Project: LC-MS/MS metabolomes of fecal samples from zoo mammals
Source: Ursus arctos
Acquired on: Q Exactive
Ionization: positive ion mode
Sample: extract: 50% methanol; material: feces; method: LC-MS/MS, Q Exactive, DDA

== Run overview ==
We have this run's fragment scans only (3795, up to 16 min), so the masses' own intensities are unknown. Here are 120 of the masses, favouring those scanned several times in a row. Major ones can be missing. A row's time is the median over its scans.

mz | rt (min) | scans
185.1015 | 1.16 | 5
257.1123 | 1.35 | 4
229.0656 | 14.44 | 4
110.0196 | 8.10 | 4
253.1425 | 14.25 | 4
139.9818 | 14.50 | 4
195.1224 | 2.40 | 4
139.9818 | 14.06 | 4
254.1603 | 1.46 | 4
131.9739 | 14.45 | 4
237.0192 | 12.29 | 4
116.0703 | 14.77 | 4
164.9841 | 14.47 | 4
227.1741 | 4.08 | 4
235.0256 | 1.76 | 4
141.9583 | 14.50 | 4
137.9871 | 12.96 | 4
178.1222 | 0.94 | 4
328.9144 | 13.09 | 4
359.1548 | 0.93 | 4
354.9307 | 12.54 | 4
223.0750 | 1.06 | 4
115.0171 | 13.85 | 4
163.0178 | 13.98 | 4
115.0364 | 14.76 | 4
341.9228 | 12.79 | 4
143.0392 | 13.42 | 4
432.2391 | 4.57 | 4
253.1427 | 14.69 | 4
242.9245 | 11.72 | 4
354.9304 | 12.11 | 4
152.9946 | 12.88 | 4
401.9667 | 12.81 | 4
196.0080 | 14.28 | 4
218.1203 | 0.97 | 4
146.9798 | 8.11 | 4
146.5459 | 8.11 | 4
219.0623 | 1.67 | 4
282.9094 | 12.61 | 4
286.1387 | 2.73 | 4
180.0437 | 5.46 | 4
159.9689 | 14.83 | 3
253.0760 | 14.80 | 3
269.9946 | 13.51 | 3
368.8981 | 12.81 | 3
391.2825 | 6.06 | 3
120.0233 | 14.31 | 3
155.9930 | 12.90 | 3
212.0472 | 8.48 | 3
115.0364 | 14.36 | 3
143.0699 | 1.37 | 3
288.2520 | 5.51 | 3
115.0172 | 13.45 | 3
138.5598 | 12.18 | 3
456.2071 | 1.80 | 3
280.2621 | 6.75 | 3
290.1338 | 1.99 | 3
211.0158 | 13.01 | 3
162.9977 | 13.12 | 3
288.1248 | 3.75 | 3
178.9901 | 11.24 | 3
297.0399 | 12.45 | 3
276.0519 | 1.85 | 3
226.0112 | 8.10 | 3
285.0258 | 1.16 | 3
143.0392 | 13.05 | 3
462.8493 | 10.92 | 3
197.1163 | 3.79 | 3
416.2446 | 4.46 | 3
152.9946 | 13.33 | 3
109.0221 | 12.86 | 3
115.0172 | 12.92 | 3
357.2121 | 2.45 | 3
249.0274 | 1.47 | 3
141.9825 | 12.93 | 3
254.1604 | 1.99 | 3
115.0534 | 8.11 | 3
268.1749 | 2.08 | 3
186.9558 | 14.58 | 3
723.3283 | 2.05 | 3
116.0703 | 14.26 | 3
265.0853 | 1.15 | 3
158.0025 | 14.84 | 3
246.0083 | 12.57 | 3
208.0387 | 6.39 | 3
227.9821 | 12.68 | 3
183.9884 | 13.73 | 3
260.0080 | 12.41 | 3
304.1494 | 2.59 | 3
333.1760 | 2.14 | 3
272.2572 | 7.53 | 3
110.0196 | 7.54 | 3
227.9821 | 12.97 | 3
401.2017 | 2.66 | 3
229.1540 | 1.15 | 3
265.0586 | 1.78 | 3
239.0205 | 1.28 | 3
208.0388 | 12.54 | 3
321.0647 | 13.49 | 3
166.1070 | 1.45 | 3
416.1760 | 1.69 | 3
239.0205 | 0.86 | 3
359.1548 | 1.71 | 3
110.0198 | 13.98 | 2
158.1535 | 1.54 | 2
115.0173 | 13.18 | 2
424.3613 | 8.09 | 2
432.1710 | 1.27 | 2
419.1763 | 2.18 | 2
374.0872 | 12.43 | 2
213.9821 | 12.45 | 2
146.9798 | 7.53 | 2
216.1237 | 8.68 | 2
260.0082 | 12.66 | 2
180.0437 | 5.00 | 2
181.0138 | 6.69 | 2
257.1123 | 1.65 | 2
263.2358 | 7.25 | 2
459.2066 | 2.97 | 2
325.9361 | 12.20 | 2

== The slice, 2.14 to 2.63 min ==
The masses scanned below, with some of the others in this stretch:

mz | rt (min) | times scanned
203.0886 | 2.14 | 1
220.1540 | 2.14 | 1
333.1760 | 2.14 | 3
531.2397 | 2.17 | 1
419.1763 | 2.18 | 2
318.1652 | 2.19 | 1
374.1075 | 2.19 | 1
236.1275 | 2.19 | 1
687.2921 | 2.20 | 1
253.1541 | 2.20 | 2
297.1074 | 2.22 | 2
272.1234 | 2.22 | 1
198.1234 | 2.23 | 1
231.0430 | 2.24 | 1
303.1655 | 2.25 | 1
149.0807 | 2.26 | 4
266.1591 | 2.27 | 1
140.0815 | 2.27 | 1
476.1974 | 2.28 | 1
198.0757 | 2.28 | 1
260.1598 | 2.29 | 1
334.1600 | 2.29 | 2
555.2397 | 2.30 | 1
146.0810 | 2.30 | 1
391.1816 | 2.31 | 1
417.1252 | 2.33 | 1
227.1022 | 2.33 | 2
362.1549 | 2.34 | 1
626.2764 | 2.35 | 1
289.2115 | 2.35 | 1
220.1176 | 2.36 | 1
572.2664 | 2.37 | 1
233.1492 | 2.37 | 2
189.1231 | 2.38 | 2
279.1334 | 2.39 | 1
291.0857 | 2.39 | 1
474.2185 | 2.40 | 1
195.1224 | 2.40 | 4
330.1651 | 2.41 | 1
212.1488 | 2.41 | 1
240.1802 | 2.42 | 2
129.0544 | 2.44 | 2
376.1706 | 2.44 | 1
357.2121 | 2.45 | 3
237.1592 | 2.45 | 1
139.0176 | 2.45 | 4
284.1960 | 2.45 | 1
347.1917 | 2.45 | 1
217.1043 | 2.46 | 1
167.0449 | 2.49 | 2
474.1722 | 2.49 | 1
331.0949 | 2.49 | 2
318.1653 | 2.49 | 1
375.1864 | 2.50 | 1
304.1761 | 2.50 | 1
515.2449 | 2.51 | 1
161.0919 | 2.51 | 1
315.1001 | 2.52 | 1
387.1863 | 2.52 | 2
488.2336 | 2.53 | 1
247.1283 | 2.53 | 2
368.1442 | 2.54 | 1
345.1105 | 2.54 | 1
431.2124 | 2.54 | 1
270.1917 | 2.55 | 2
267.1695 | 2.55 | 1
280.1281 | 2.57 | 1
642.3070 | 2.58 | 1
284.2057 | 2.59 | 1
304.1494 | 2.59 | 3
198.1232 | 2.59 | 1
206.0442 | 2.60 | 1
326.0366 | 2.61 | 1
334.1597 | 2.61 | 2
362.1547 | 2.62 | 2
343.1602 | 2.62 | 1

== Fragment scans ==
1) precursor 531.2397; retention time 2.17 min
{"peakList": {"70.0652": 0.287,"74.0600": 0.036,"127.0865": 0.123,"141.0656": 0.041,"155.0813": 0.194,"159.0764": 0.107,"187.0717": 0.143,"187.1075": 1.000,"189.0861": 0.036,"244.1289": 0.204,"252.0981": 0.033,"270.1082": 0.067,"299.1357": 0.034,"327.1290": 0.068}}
C21H35N6O10+; most likely C21H34N6O10 as [M+H]+. No structure assigned. Likely class: Polypeptides.
Fragment ions:
  m/z 70.0652 C4H8N+
  m/z 127.0865 C6H11N2O+
  m/z 141.0656 C6H9N2O2+
  m/z 155.0813 C7H11N2O2+
  m/z 159.0764 C6H11N2O3+
  m/z 187.1075 C8H15N2O3+
  m/z 244.1289 C10H18N3O4+
  m/z 270.1082 C11H16N3O5+

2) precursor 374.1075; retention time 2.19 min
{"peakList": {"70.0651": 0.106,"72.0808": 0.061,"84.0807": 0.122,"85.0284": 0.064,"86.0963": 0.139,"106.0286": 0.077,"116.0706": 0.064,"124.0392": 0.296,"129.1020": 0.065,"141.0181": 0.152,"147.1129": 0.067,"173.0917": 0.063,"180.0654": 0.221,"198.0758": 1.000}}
C15H20NO10+; most likely C15H19NO10 as [M+H]+. No structure assigned.
Fragment ions:
  m/z 70.0651 C4H8N+
  m/z 72.0808 C4H10N+
  m/z 84.0807 C5H10N+
  m/z 85.0284 C4H5O2+
  m/z 86.0963 C5H12N+
  m/z 106.0286 C6H4NO+
  m/z 116.0706 C5H10NO2+
  m/z 124.0392 C6H6NO2+
  m/z 141.0181 C6H5O4+
  m/z 180.0654 C9H10NO3+
  m/z 198.0758 C9H12NO4+
Possible structures for C15H19NO10 [M+H]+ (probability):
  O=C(OCC(O)COC1OC(C(=O)O)C(O)C(O)C1O)c1cccnc1 (in silico) 0.15
  O=C(OCC(CO)OC1OC(C(=O)O)C(O)C(O)C1O)c1cccnc1 (in silico) 0.06
  something else 0.79

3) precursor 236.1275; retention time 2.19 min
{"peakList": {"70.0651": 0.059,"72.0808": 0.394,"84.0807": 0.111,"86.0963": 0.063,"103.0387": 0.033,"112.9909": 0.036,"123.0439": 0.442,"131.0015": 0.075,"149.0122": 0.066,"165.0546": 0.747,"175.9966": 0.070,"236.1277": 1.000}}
C13H18NO3+; most likely C13H17NO3 as [M+H]+. No structure assigned.
Fragment ions:
  m/z 70.0651 C4H8N+
  m/z 72.0808 C4H10N+
  m/z 84.0807 C5H10N+
  m/z 86.0963 C5H12N+
  m/z 103.0387 C4H7O3+
  m/z 123.0439 C7H7O2+
  m/z 165.0546 C9H9O3+
  m/z 236.1277 C13H18NO3+ precursor
Possible structures for C13H17NO3 [M+H]+ (probability):
  3-(3,4-dihydroxyphenyl)-1-pyrrolidin-1-ylpropan-1-one, O=C(CCc1ccc(O)c(O)c1)N1CCCC1 0.16
  3-(4-hydroxyphenyl)-2-pyrrolidin-1-ylpropanoic acid, O=C(O)C(Cc1ccc(O)cc1)N1CCCC1 0.04
  something else 0.80

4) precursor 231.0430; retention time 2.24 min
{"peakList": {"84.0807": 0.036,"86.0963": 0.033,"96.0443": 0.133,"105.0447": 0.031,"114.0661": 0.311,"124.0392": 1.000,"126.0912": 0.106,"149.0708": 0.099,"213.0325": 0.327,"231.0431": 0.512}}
C8H11N2O4S+; most likely C8H10N2O4S as [M+H]+. No structure assigned.
Fragment ions:
  m/z 96.0443 C5H6NO+
  m/z 124.0392 C6H6NO2+
  m/z 149.0708 C8H9N2O+
  m/z 213.0325 C8H9N2O3S+
  m/z 231.0431 C8H11N2O4S+ precursor
Possible structures for C8H10N2O4S [M+H]+ (probability):
  O=C(NCCS(=O)(=O)O)c1ccccn1 (in silico) 0.22
  something else 0.78

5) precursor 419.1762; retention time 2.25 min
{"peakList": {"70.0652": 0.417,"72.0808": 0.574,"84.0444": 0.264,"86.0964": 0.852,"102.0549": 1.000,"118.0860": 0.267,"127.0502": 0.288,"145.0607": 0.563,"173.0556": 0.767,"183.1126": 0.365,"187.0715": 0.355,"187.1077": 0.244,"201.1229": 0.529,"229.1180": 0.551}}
C16H27N4O9+; most likely C16H26N4O9 as [M+H]+. No structure assigned.
Fragment ions:
  m/z 70.0652 C4H8N+
  m/z 72.0808 C4H10N+
  m/z 84.0444 C4H6NO+
  m/z 86.0964 C5H12N+
  m/z 102.0549 C4H8NO2+
  m/z 118.0860 C5H12NO2+
  m/z 127.0502 C5H7N2O2+
  m/z 145.0607 C5H9N2O3+
  m/z 173.0556 C6H9N2O4+
  m/z 183.1126 C9H15N2O2+
  m/z 187.0715 C7H11N2O4+
  m/z 187.1077 C8H15N2O3+
  m/z 201.1229 C9H17N2O3+
  m/z 229.1180 C10H17N2O4+

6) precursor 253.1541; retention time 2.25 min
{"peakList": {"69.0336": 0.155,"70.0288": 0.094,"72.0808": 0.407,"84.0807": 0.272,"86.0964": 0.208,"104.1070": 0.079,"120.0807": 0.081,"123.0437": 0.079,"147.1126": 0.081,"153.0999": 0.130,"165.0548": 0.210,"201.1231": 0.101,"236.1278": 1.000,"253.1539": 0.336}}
Comes out with scan 3, and together they fit one molecule, C13H17NO3, as [M+H]+ there and [M+NH4]+ here. That would make the ion C13H21N2O3+.
Fragment ions:
  m/z 69.0336 C4H5O+
  m/z 70.0288 C3H4NO+
  m/z 72.0808 C4H10N+
  m/z 84.0807 C5H10N+
  m/z 86.0964 C5H12N+
  m/z 104.1070 C5H14NO+
  m/z 120.0807 C8H10N+
  m/z 123.0437 C7H7O2+
  m/z 147.1126 C6H15N2O2+
  m/z 165.0548 C9H9O3+
  m/z 201.1231 C9H17N2O3+
  m/z 236.1278 C13H18NO3+
  m/z 253.1539 C13H21N2O3+ precursor
Possible structures for C13H20N2O3 [M+H]+ (probability):
  NCCCCNC(Cc1ccc(O)cc1)C(=O)O 0.27
  N-(4-aminobutyl)-3-(3,4-dihydroxyphenyl)propanimidic acid, NCCCCNC(=O)CCc1ccc(O)c(O)c1 0.08
  NCCCCNC(=O)C(O)Cc1ccc(O)cc1 (in silico) 0.04
  something else 0.61

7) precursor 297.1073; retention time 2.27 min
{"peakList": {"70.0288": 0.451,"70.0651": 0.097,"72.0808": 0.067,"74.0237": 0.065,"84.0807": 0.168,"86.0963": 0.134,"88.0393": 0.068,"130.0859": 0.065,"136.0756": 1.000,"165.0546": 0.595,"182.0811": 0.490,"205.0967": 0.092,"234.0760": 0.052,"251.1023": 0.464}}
[M+H]+ of C13H16N2O6; best candidate, uncertain: NC(CC(=O)NC(Cc1ccc(O)cc1)C(=O)O)C(=O)O.
Fragment ions:
  m/z 70.0288 C3H4NO+
  m/z 70.0651 C4H8N+
  m/z 72.0808 C4H10N+
  m/z 74.0237 C2H4NO2+
  m/z 84.0807 C5H10N+
  m/z 86.0963 C5H12N+
  m/z 88.0393 C3H6NO2+
  m/z 130.0859 C6H12NO2+
  m/z 136.0756 C8H10NO+
  m/z 165.0546 C9H9O3+
  m/z 182.0811 C9H12NO3+
  m/z 205.0967 C11H13N2O2+
  m/z 234.0760 C12H12NO4+
  m/z 251.1023 C12H15N2O4+
Possible structures for C13H16N2O6 [M+H]+ (probability):
  NC(CC(=O)NC(Cc1ccc(O)cc1)C(=O)O)C(=O)O 0.60
  Aspartyltyrosine, NC(CC(=O)O)C(=O)NC(Cc1ccc(O)cc1)C(=O)O 0.09
  something else 0.31

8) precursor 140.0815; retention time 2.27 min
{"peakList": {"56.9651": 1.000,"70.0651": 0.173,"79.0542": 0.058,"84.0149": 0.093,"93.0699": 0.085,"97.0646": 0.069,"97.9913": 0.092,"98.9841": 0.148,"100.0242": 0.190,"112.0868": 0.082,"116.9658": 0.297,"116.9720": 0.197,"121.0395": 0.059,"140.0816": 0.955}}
Fragments with one fitting formula: 112.0868 C5H10N3+, 97.0646 C6H9O+, 93.0699 C7H9+, 79.0542 C6H7+, 70.0651 C4H8N+.

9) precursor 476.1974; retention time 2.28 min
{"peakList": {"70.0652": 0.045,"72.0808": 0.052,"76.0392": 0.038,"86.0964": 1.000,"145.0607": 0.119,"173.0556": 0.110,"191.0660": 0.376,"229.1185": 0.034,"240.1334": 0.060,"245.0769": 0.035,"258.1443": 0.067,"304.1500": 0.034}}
C18H30N5O10+; most likely C18H29N5O10 as [M+H]+. No structure assigned.
Fragment ions:
  m/z 70.0652 C4H8N+
  m/z 72.0808 C4H10N+
  m/z 86.0964 C5H12N+
  m/z 145.0607 C5H9N2O3+
  m/z 173.0556 C6H9N2O4+
  m/z 191.0660 C6H11N2O5+
  m/z 240.1334 C11H18N3O3+
  m/z 258.1443 C11H20N3O4+

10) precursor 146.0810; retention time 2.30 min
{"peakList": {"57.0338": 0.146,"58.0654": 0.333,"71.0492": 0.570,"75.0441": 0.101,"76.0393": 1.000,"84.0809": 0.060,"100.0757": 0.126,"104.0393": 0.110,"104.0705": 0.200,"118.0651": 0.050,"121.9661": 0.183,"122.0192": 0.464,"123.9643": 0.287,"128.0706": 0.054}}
C6H12NO3+; most likely C6H11NO3 as [M+H]+. No structure assigned.
Fragment ions:
  m/z 57.0338 C3H5O+
  m/z 58.0654 C3H8N+
  m/z 71.0492 C4H7O+
  m/z 75.0441 C3H7O2+
  m/z 76.0393 C2H6NO2+
  m/z 84.0809 C5H10N+
  m/z 100.0757 C5H10NO+
  m/z 104.0705 C4H10NO2+
  m/z 128.0706 C6H10NO2+
Possible structures for C6H11NO3 [M+H]+ (probability):
  N-Isobutyrylglycine, CC(C)C(=O)NCC(=O)O 0.14
  N-butyrylglycine, CCCC(=O)NCC(=O)O 0.03
  something else 0.83

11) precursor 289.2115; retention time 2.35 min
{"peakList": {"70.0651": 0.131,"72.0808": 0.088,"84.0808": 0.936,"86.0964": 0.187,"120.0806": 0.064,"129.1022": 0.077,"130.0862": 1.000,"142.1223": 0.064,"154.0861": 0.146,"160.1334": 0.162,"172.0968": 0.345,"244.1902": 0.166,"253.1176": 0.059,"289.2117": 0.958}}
C14H29N2O4+; most likely C14H28N2O4 as [M+H]+. No structure assigned. Likely class: Carboxylic acids and derivatives.
Fragment ions:
  m/z 70.0651 C4H8N+
  m/z 72.0808 C4H10N+
  m/z 84.0808 C5H10N+
  m/z 86.0964 C5H12N+
  m/z 120.0806 C8H10N+
  m/z 129.1022 C6H13N2O+
  m/z 130.0862 C6H12NO2+
  m/z 142.1223 C8H16NO+
  m/z 154.0861 C8H12NO2+
  m/z 160.1334 C8H18NO2+
  m/z 172.0968 C8H14NO3+
  m/z 244.1902 C13H26NO3+
  m/z 289.2117 C14H29N2O4+ precursor

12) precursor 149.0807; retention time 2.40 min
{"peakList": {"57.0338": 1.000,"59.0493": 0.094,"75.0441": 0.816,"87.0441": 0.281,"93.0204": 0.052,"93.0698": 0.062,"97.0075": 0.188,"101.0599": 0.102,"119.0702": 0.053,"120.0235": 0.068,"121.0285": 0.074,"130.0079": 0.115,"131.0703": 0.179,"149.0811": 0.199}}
Ion formula C6H13O4+; adduct and structure open.
Fragment ions:
  m/z 57.0338 C3H5O+
  m/z 59.0493 C3H7O+
  m/z 75.0441 C3H7O2+
  m/z 87.0441 C4H7O2+
  m/z 101.0599 C5H9O2+
  m/z 119.0702 C5H11O3+
  m/z 131.0703 C6H11O3+
  m/z 149.0811 C6H13O4+ precursor

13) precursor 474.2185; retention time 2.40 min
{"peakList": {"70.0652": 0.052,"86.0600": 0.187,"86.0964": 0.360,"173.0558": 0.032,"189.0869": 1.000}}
Ion formula C19H32N5O9+; adduct and structure open.
Fragment ions:
  m/z 70.0652 C4H8N+
  m/z 86.0600 C4H8NO+
  m/z 86.0964 C5H12N+
  m/z 189.0869 C7H13N2O4+

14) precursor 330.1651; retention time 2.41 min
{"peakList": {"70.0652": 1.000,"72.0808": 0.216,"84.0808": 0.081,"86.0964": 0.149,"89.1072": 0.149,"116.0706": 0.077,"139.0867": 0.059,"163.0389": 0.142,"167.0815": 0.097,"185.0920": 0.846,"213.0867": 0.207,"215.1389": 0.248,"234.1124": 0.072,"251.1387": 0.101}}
C14H24N3O6+; most likely C14H23N3O6 as [M+H]+. No structure assigned.
Fragment ions:
  m/z 70.0652 C4H8N+
  m/z 72.0808 C4H10N+
  m/z 84.0808 C5H10N+
  m/z 86.0964 C5H12N+
  m/z 89.1072 C4H13N2+
  m/z 116.0706 C5H10NO2+
  m/z 139.0867 C7H11N2O+
  m/z 163.0389 C9H7O3+
  m/z 167.0815 C8H11N2O2+
  m/z 185.0920 C8H13N2O3+
  m/z 213.0867 C9H13N2O4+
  m/z 215.1389 C10H19N2O3+
  m/z 234.1124 C13H16NO3+
  m/z 251.1387 C13H19N2O3+

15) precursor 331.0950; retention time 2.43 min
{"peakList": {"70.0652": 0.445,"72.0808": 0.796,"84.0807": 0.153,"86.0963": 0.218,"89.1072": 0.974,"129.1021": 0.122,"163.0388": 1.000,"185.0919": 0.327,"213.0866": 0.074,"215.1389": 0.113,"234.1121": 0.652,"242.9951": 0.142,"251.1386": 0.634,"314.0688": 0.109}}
C13H19N2O6S+; most likely C13H18N2O6S as [M+H]+. No structure assigned. Likely class: Organic sulfuric acids and derivatives.
Fragment ions:
  m/z 70.0652 C4H8N+
  m/z 72.0808 C4H10N+
  m/z 84.0807 C5H10N+
  m/z 86.0963 C5H12N+
  m/z 89.1072 C4H13N2+
  m/z 129.1021 C6H13N2O+
  m/z 163.0388 C9H7O3+
  m/z 185.0919 C8H13N2O3+
  m/z 213.0866 C9H13N2O4+
  m/z 215.1389 C10H19N2O3+
  m/z 234.1121 C13H16NO3+
  m/z 242.9951 C9H7O6S+
  m/z 251.1386 C13H19N2O3+
  m/z 314.0688 C13H16NO6S+
Possible structures for C13H18N2O6S [M+H]+ (probability):
  NCCCCN=C(O)C=Cc1ccc(O)c(OS(=O)(=O)O)c1 0.27
  something else 0.73

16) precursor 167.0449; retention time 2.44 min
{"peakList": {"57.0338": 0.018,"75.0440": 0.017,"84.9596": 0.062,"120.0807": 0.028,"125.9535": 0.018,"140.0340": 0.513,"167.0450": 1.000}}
C7H7N2O3+; most likely C7H6N2O3 as [M+H]+. No structure assigned.
Fragment ions:
  m/z 140.0340 C6H6NO3+
  m/z 167.0450 C7H7N2O3+ precursor
Possible structures for C7H6N2O3 [M+H]+ (probability):
  6-carbamoylpyridine-2-carboxylic acid, NC(=O)c1cccc(C(=O)O)n1 0.12
  2-carbamoylpyridine-4-carboxylic acid, NC(=O)c1cc(C(=O)O)ccn1 0.08
  something else 0.80

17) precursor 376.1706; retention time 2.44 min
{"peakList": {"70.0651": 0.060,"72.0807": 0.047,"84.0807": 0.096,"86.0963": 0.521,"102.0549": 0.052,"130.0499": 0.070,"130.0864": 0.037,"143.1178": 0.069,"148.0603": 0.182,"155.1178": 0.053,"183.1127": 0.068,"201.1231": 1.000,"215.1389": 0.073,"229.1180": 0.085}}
C15H26N3O8+; most likely C15H25N3O8 as [M+H]+. No structure assigned.
Fragment ions:
  m/z 70.0651 C4H8N+
  m/z 72.0807 C4H10N+
  m/z 84.0807 C5H10N+
  m/z 86.0963 C5H12N+
  m/z 102.0549 C4H8NO2+
  m/z 130.0499 C5H8NO3+
  m/z 143.1178 C7H15N2O+
  m/z 148.0603 C5H10NO4+
  m/z 155.1178 C8H15N2O+
  m/z 183.1127 C9H15N2O2+
  m/z 201.1231 C9H17N2O3+
  m/z 215.1389 C10H19N2O3+
  m/z 229.1180 C10H17N2O4+
Possible structures for C15H25N3O8 [M+H]+ (probability):
  Asp-Ile-Glu, CCC(C)C(NC(=O)C(N)CC(=O)O)C(=O)NC(CCC(=O)O)C(=O)O 0.07
  Asp-Leu-Glu, CC(C)CC(NC(=O)C(N)CC(=O)O)C(=O)NC(CCC(=O)O)C(=O)O 0.05
  something else 0.88

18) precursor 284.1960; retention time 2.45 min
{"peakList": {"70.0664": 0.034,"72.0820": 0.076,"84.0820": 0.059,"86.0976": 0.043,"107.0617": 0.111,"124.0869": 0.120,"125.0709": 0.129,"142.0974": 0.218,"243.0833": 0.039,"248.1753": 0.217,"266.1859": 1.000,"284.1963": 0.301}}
C14H26N3O3+; most likely C14H25N3O3 as [M+H]+. No structure assigned.
Fragment ions:
  m/z 124.0869 C6H10N3+
  m/z 125.0709 C6H9N2O+
  m/z 142.0974 C6H12N3O+
  m/z 248.1753 C14H22N3O+
  m/z 266.1859 C14H24N3O2+
  m/z 284.1963 C14H26N3O3+ precursor
Possible structures for C14H25N3O3 [M+H]+ (probability):
  CCCCCC(O)CC(=O)NC(CO)Cc1cnc[nH]1 (in silico) 0.07
  CCC(O)CCCCC(=O)NC(CO)Cc1cnc[nH]1 (in silico) 0.03
  O=C(CCCCCCCO)NC(CO)Cc1cnc[nH]1 (in silico) 0.03
  something else 0.87

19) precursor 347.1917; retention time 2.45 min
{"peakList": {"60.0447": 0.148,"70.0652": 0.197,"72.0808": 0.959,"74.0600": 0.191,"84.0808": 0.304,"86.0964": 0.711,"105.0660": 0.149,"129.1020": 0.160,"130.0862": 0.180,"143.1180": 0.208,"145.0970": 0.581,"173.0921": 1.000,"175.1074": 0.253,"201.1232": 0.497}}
Elutes with scan 14, and together they fit one molecule, C14H23N3O6, as [M+H]+ there and [M+NH4]+ here. The ion is then C14H27N4O6+.
Fragment ions:
  m/z 60.0447 C2H6NO+
  m/z 70.0652 C4H8N+
  m/z 72.0808 C4H10N+
  m/z 74.0600 C3H8NO+
  m/z 84.0808 C5H10N+
  m/z 86.0964 C5H12N+
  m/z 105.0660 C3H9N2O2+
  m/z 129.1020 C6H13N2O+
  m/z 130.0862 C6H12NO2+
  m/z 143.1180 C7H15N2O+
  m/z 145.0970 C6H13N2O2+
  m/z 173.0921 C7H13N2O3+
  m/z 175.1074 C7H15N2O3+
  m/z 201.1232 C9H17N2O3+

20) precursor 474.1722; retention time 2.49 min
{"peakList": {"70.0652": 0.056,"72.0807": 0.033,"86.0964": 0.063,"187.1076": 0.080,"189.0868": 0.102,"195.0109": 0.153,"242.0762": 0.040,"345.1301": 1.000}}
[M+H]+ of C20H23N7O7; best candidate, uncertain: Folinic acid, Nc1nc(=O)c2c([nH]1)NCC(CNc1ccc(C(=O)NC(CCC(=O)O)C(=O)O)cc1)N2C=O.
Fragment ions:
  m/z 70.0652 C4H8N+
  m/z 86.0964 C5H12N+
  m/z 187.1076 C8H15N2O3+
  m/z 189.0868 C7H13N2O4+
  m/z 345.1301 C15H17N6O4+
Possible structures for C20H23N7O7 [M+H]+ (probability):
  Folinic acid, Nc1nc(=O)c2c([nH]1)NCC(CNc1ccc(C(=O)NC(CCC(=O)O)C(=O)O)cc1)N2C=O 0.56
  CN1C(=O)c2nc(N)nc(=O)n2CC1CNc1ccc(C(=O)NC(CCC(=O)O)C(=O)O)cc1 0.09
  Nc1nc(O)c2c(n1)NC(CNc1ccc(C(=O)NC(CCC(=O)O)C(=O)O)cc1)CN2C=O 0.08
  10-Formyltetrahydrofolate, Nc1nc2c(c(=O)[nH]1)NC(CN(C=O)c1ccc(C(=O)NC(CCC(=O)O)C(=O)O)cc1)CN2 0.07
  something else 0.20

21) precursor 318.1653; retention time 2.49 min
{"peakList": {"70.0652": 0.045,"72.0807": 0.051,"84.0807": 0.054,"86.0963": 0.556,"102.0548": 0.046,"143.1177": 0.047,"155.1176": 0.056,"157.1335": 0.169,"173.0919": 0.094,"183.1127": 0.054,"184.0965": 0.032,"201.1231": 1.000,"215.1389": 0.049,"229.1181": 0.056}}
C13H24N3O6+; most likely C13H23N3O6 as [M+H]+. No structure assigned.
Fragment ions:
  m/z 70.0652 C4H8N+
  m/z 72.0807 C4H10N+
  m/z 84.0807 C5H10N+
  m/z 86.0963 C5H12N+
  m/z 102.0548 C4H8NO2+
  m/z 143.1177 C7H15N2O+
  m/z 155.1176 C8H15N2O+
  m/z 157.1335 C8H17N2O+
  m/z 173.0919 C7H13N2O3+
  m/z 183.1127 C9H15N2O2+
  m/z 201.1231 C9H17N2O3+
  m/z 215.1389 C10H19N2O3+
  m/z 229.1181 C10H17N2O4+

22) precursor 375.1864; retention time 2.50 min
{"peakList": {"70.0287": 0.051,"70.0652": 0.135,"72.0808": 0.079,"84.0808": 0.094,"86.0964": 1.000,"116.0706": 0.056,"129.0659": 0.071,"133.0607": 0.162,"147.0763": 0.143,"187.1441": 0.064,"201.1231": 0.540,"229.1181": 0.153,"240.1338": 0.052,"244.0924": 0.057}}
C15H27N4O7+; most likely C15H26N4O7 as [M+H]+. No structure assigned.
Fragment ions:
  m/z 70.0287 C3H4NO+
  m/z 70.0652 C4H8N+
  m/z 72.0808 C4H10N+
  m/z 84.0808 C5H10N+
  m/z 86.0964 C5H12N+
  m/z 116.0706 C5H10NO2+
  m/z 129.0659 C5H9N2O2+
  m/z 133.0607 C4H9N2O3+
  m/z 147.0763 C5H11N2O3+
  m/z 187.1441 C9H19N2O2+
  m/z 201.1231 C9H17N2O3+
  m/z 229.1181 C10H17N2O4+
  m/z 240.1338 C11H18N3O3+
  m/z 244.0924 C9H14N3O5+

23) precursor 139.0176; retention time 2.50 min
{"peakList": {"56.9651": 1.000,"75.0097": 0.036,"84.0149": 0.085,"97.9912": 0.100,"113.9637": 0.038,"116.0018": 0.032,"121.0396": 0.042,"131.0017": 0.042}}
Likely calcium adduct ion: CaC4H7N2O+.

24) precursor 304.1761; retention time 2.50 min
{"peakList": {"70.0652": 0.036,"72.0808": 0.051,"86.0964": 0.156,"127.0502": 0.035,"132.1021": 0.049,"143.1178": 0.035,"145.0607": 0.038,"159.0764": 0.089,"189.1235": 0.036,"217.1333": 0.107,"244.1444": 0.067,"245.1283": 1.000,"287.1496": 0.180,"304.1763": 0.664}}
Tentatively N=C(N)NCCCC1NC(=O)C(Cc2ccccc2)NC1=O or a related isomer (C15H21N5O2, [M+H]+). Likely class: Carboxylic acids and derivatives.
Fragment ions:
  m/z 72.0808 C4H10N+
  m/z 86.0964 C5H12N+
  m/z 132.1021 C6H14NO2+
  m/z 217.1333 C13H17N2O+
  m/z 244.1444 C14H18N3O+
  m/z 245.1283 C14H17N2O2+
  m/z 287.1496 C15H19N4O2+
  m/z 304.1763 C15H22N5O2+ precursor

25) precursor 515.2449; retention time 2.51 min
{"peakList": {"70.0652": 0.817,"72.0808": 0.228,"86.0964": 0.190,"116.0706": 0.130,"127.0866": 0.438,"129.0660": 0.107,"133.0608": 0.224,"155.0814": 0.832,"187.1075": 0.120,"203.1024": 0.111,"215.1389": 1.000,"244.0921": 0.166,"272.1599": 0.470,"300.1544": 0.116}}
Fragments with one fitting formula: 155.0814 C7H11N2O2+, 129.0660 C5H9N2O2+, 127.0866 C6H11N2O+, 116.0706 C5H10NO2+, 86.0964 C5H12N+, 72.0808 C4H10N+, 70.0652 C4H8N+.

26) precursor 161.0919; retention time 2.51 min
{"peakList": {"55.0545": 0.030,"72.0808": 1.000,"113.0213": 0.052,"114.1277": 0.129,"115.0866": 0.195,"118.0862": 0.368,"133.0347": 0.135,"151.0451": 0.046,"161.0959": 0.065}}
Likely N-carbamoyl-valine, CC(C)C(NC(N)=O)C(=O)O (C6H12N2O3, [M+H]+). Likely class: Carboxylic acids and derivatives.
Fragment ions:
  m/z 72.0808 C4H10N+ valine immonium
  m/z 115.0866 C5H11N2O+
  m/z 118.0862 C5H12NO2+
Possible structures for C6H12N2O3 [M+H]+ (probability):
  N-carbamoyl-valine, CC(C)C(NC(N)=O)C(=O)O 0.78
  something else 0.22

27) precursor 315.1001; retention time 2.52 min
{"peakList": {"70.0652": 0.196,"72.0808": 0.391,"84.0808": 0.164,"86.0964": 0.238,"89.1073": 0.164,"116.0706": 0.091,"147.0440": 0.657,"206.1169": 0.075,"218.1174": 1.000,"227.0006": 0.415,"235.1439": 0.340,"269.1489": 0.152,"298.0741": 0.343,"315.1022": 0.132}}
C13H19N2O5S+; most likely C13H18N2O5S as [M+H]+. No structure assigned.
Fragment ions:
  m/z 70.0652 C4H8N+
  m/z 72.0808 C4H10N+
  m/z 84.0808 C5H10N+
  m/z 86.0964 C5H12N+
  m/z 89.1073 C4H13N2+
  m/z 116.0706 C5H10NO2+
  m/z 147.0440 C9H7O2+
  m/z 206.1169 C12H16NO2+
  m/z 218.1174 C13H16NO2+
  m/z 227.0006 C9H7O5S+
  m/z 235.1439 C13H19N2O2+
  m/z 298.0741 C13H16NO5S+
  m/z 315.1022 C13H19N2O5S+ precursor
Possible structures for C13H18N2O5S [M+H]+ (probability):
  NCCCCNC(=O)C=Cc1ccc(OS(=O)(=O)O)cc1 (in silico) 0.21
  something else 0.79

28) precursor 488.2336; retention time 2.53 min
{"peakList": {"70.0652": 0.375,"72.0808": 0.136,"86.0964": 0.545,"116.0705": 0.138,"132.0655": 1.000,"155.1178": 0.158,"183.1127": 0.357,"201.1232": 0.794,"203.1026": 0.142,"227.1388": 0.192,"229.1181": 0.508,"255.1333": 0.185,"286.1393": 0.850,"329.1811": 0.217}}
C20H34N5O9+; most likely C20H33N5O9 as [M+H]+. No structure assigned.
Fragment ions:
  m/z 70.0652 C4H8N+
  m/z 72.0808 C4H10N+
  m/z 86.0964 C5H12N+
  m/z 116.0705 C5H10NO2+
  m/z 132.0655 C5H10NO3+
  m/z 155.1178 C8H15N2O+
  m/z 183.1127 C9H15N2O2+
  m/z 201.1232 C9H17N2O3+
  m/z 203.1026 C8H15N2O4+
  m/z 227.1388 C11H19N2O3+
  m/z 229.1181 C10H17N2O4+
  m/z 255.1333 C12H19N2O4+
  m/z 286.1393 C12H20N3O5+

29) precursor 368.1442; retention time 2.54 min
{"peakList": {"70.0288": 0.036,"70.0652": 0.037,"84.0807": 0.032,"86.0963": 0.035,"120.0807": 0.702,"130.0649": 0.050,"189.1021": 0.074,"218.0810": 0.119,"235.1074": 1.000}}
Tentatively Asp-Phe-Ser, NC(CC(=O)O)C(=O)NC(Cc1ccccc1)C(=O)NC(CO)C(=O)O or a related isomer (C16H21N3O7, [M+H]+).
Fragment ions:
  m/z 120.0807 C8H10N+
  m/z 130.0649 C9H8N+
  m/z 189.1021 C11H13N2O+
  m/z 218.0810 C12H12NO3+
  m/z 235.1074 C12H15N2O3+
Possible structures for C16H21N3O7 [M+H]+ (probability):
  Asp-Phe-Ser, NC(CC(=O)O)C(=O)NC(Cc1ccccc1)C(=O)NC(CO)C(=O)O 0.24
  NC(CC(=O)NC(Cc1ccccc1)C(=O)NC(CO)C(=O)O)C(=O)O (in silico) 0.05
  something else 0.71

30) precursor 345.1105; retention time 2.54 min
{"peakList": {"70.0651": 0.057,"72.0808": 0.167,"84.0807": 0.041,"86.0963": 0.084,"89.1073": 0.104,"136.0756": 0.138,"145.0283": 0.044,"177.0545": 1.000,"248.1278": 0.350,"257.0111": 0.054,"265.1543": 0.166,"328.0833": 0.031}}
C14H21N2O6S+; most likely C14H20N2O6S as [M+H]+. No structure assigned.
Fragment ions:
  m/z 70.0651 C4H8N+
  m/z 72.0808 C4H10N+
  m/z 84.0807 C5H10N+
  m/z 86.0963 C5H12N+
  m/z 89.1073 C4H13N2+
  m/z 136.0756 C8H10NO+
  m/z 145.0283 C9H5O2+
  m/z 177.0545 C10H9O3+
  m/z 248.1278 C14H18NO3+
  m/z 257.0111 C10H9O6S+
  m/z 265.1543 C14H21N2O3+
Possible structures for C14H20N2O6S [M+H]+ (probability):
  COc1cc(C=CC(O)=NCCCCN)ccc1OS(=O)(=O)O 0.45
  something else 0.55

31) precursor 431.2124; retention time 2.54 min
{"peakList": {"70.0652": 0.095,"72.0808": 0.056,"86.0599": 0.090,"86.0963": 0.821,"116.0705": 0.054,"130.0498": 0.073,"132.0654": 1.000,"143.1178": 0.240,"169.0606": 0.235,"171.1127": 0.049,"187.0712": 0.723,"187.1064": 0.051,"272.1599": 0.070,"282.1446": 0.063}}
C18H31N4O8+; most likely C18H30N4O8 as [M+H]+. No structure assigned.
Fragment ions:
  m/z 70.0652 C4H8N+
  m/z 72.0808 C4H10N+
  m/z 86.0599 C4H8NO+
  m/z 86.0963 C5H12N+
  m/z 116.0705 C5H10NO2+
  m/z 130.0498 C5H8NO3+
  m/z 132.0654 C5H10NO3+
  m/z 143.1178 C7H15N2O+
  m/z 169.0606 C7H9N2O3+
  m/z 171.1127 C8H15N2O2+
  m/z 187.0712 C7H11N2O4+
  m/z 272.1599 C12H22N3O4+
  m/z 282.1446 C13H20N3O4+

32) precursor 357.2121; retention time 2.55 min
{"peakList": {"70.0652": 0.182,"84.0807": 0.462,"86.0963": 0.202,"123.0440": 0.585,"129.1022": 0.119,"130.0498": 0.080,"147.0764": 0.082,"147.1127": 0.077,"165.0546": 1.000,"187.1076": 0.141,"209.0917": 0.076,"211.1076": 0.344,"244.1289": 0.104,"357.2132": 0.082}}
Ion formula probably C16H29N4O5+. The call may need more than this one scan.
Fragment ions:
  m/z 70.0652 C4H8N+
  m/z 84.0807 C5H10N+
  m/z 86.0963 C5H12N+
  m/z 123.0440 C7H7O2+
  m/z 129.1022 C6H13N2O+
  m/z 130.0498 C5H8NO3+
  m/z 147.0764 C5H11N2O3+
  m/z 147.1127 C6H15N2O2+
  m/z 165.0546 C9H9O3+
  m/z 187.1076 C8H15N2O3+
  m/z 209.0917 C10H13N2O3+
  m/z 211.1076 C10H15N2O3+
  m/z 244.1289 C10H18N3O4+
  m/z 357.2132 C16H29N4O5+ precursor

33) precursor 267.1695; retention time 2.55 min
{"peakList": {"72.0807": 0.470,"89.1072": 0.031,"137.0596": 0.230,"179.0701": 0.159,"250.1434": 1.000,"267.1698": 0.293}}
Ion formula C14H23N2O3+; adduct and structure open. Possibly formed in the source.
Fragment ions:
  m/z 72.0807 C4H10N+
  m/z 137.0596 C8H9O2+
  m/z 179.0701 C10H11O3+
  m/z 250.1434 C14H20NO3+
  m/z 267.1698 C14H23N2O3+ precursor

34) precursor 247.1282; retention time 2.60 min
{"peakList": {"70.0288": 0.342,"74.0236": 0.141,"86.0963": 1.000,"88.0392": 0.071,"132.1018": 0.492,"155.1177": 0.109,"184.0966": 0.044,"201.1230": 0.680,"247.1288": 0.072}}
Ion formula C10H19N2O5+; adduct and structure open.
Fragment ions:
  m/z 70.0288 C3H4NO+
  m/z 74.0236 C2H4NO2+
  m/z 86.0963 C5H12N+
  m/z 88.0392 C3H6NO2+
  m/z 132.1018 C6H14NO2+
  m/z 155.1177 C8H15N2O+
  m/z 184.0966 C9H14NO3+
  m/z 201.1230 C9H17N2O3+
  m/z 247.1288 C10H19N2O5+ precursor

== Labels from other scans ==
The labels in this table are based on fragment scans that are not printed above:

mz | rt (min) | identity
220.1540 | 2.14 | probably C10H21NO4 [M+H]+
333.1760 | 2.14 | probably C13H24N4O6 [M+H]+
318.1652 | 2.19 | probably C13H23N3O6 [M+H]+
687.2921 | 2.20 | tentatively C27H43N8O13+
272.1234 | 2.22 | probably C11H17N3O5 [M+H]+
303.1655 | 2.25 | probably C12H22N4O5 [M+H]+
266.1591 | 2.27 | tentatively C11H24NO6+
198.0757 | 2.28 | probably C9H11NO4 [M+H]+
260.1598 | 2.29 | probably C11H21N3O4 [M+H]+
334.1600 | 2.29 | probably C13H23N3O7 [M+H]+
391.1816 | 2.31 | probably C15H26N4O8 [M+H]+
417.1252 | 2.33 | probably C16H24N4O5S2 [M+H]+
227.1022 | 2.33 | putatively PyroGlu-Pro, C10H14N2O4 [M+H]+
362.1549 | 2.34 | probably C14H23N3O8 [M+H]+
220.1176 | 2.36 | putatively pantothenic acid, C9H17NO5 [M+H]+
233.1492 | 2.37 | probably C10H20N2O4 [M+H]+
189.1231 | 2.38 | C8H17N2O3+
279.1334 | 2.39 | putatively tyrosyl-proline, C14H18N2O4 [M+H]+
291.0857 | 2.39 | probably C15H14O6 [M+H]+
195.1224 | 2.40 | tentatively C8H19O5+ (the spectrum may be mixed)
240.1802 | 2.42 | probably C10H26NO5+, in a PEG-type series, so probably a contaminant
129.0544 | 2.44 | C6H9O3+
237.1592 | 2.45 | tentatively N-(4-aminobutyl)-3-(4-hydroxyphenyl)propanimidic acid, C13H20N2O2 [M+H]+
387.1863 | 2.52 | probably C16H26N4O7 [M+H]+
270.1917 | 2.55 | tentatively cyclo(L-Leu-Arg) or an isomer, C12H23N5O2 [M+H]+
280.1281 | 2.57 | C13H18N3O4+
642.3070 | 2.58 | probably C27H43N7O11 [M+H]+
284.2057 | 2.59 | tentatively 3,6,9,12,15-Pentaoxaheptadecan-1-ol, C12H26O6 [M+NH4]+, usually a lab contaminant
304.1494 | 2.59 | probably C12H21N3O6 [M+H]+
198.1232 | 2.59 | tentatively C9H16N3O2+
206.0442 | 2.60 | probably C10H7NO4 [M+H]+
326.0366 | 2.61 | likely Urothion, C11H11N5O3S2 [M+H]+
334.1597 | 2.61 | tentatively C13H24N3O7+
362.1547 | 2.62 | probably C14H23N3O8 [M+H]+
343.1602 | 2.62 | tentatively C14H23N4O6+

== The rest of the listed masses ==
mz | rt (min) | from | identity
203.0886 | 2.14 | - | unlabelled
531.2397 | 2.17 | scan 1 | probably C21H34N6O10 [M+H]+
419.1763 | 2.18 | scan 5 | probably C16H26N4O9 [M+H]+
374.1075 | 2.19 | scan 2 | probably C15H19NO10 [M+H]+
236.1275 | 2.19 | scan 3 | probably C13H17NO3 [M+H]+
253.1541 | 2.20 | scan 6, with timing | probably [M+NH4]+ of the molecule that gives 236.1275 (C13H17NO3)
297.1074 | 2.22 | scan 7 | tentatively NC(CC(=O)NC(Cc1ccc(O)cc1)C(=O)O)C(=O)O, C13H16N2O6 [M+H]+
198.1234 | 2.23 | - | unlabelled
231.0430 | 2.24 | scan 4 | probably C8H10N2O4S [M+H]+
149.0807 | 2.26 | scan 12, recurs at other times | C6H13O4+ (perhaps background, or a peak's tail)
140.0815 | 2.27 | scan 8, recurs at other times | unlabelled (perhaps background, or a peak's tail)
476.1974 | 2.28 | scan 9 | probably C18H29N5O10 [M+H]+
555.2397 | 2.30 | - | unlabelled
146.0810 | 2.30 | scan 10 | probably C6H11NO3 [M+H]+
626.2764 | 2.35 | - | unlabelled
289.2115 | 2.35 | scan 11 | probably C14H28N2O4 [M+H]+
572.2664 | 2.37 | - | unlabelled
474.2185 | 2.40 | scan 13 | C19H32N5O9+
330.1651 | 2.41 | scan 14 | probably C14H23N3O6 [M+H]+
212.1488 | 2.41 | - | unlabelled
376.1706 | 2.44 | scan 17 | probably C15H25N3O8 [M+H]+
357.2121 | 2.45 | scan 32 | tentatively C16H29N4O5+
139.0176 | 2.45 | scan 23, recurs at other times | probably a calcium adduct ion (perhaps background, or a peak's tail)
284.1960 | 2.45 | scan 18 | probably C14H25N3O3 [M+H]+
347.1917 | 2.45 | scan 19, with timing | probably [M+NH4]+ of the molecule that gives 330.1651 (C14H23N3O6)
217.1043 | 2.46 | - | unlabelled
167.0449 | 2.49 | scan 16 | probably C7H6N2O3 [M+H]+
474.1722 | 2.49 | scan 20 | tentatively Folinic acid, C20H23N7O7 [M+H]+
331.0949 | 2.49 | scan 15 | probably C13H18N2O6S [M+H]+
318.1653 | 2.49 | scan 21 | probably C13H23N3O6 [M+H]+
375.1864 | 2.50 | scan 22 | probably C15H26N4O7 [M+H]+
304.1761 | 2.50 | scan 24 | tentatively N=C(N)NCCCC1NC(=O)C(Cc2ccccc2)NC1=O or an isomer, C15H21N5O2 [M+H]+
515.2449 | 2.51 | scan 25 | unlabelled
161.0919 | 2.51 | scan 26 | likely N-carbamoyl-valine, C6H12N2O3 [M+H]+
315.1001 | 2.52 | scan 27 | probably C13H18N2O5S [M+H]+
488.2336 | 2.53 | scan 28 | probably C20H33N5O9 [M+H]+
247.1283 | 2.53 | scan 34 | C10H19N2O5+
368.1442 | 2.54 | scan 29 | tentatively Asp-Phe-Ser or an isomer, C16H21N3O7 [M+H]+
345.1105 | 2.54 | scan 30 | probably C14H20N2O6S [M+H]+
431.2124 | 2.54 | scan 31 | probably C18H30N4O8 [M+H]+
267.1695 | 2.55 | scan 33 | C14H23N2O3+

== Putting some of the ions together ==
- At 2.19 min, 2 masses probably come from one molecule, C13H17NO3: 236.1275 [M+H]+ and 253.1541 [M+NH4]+.
- At 2.41 min, 2 masses probably come from one molecule, C14H23N3O6: 330.1651 [M+H]+ and 347.1917 [M+NH4]+.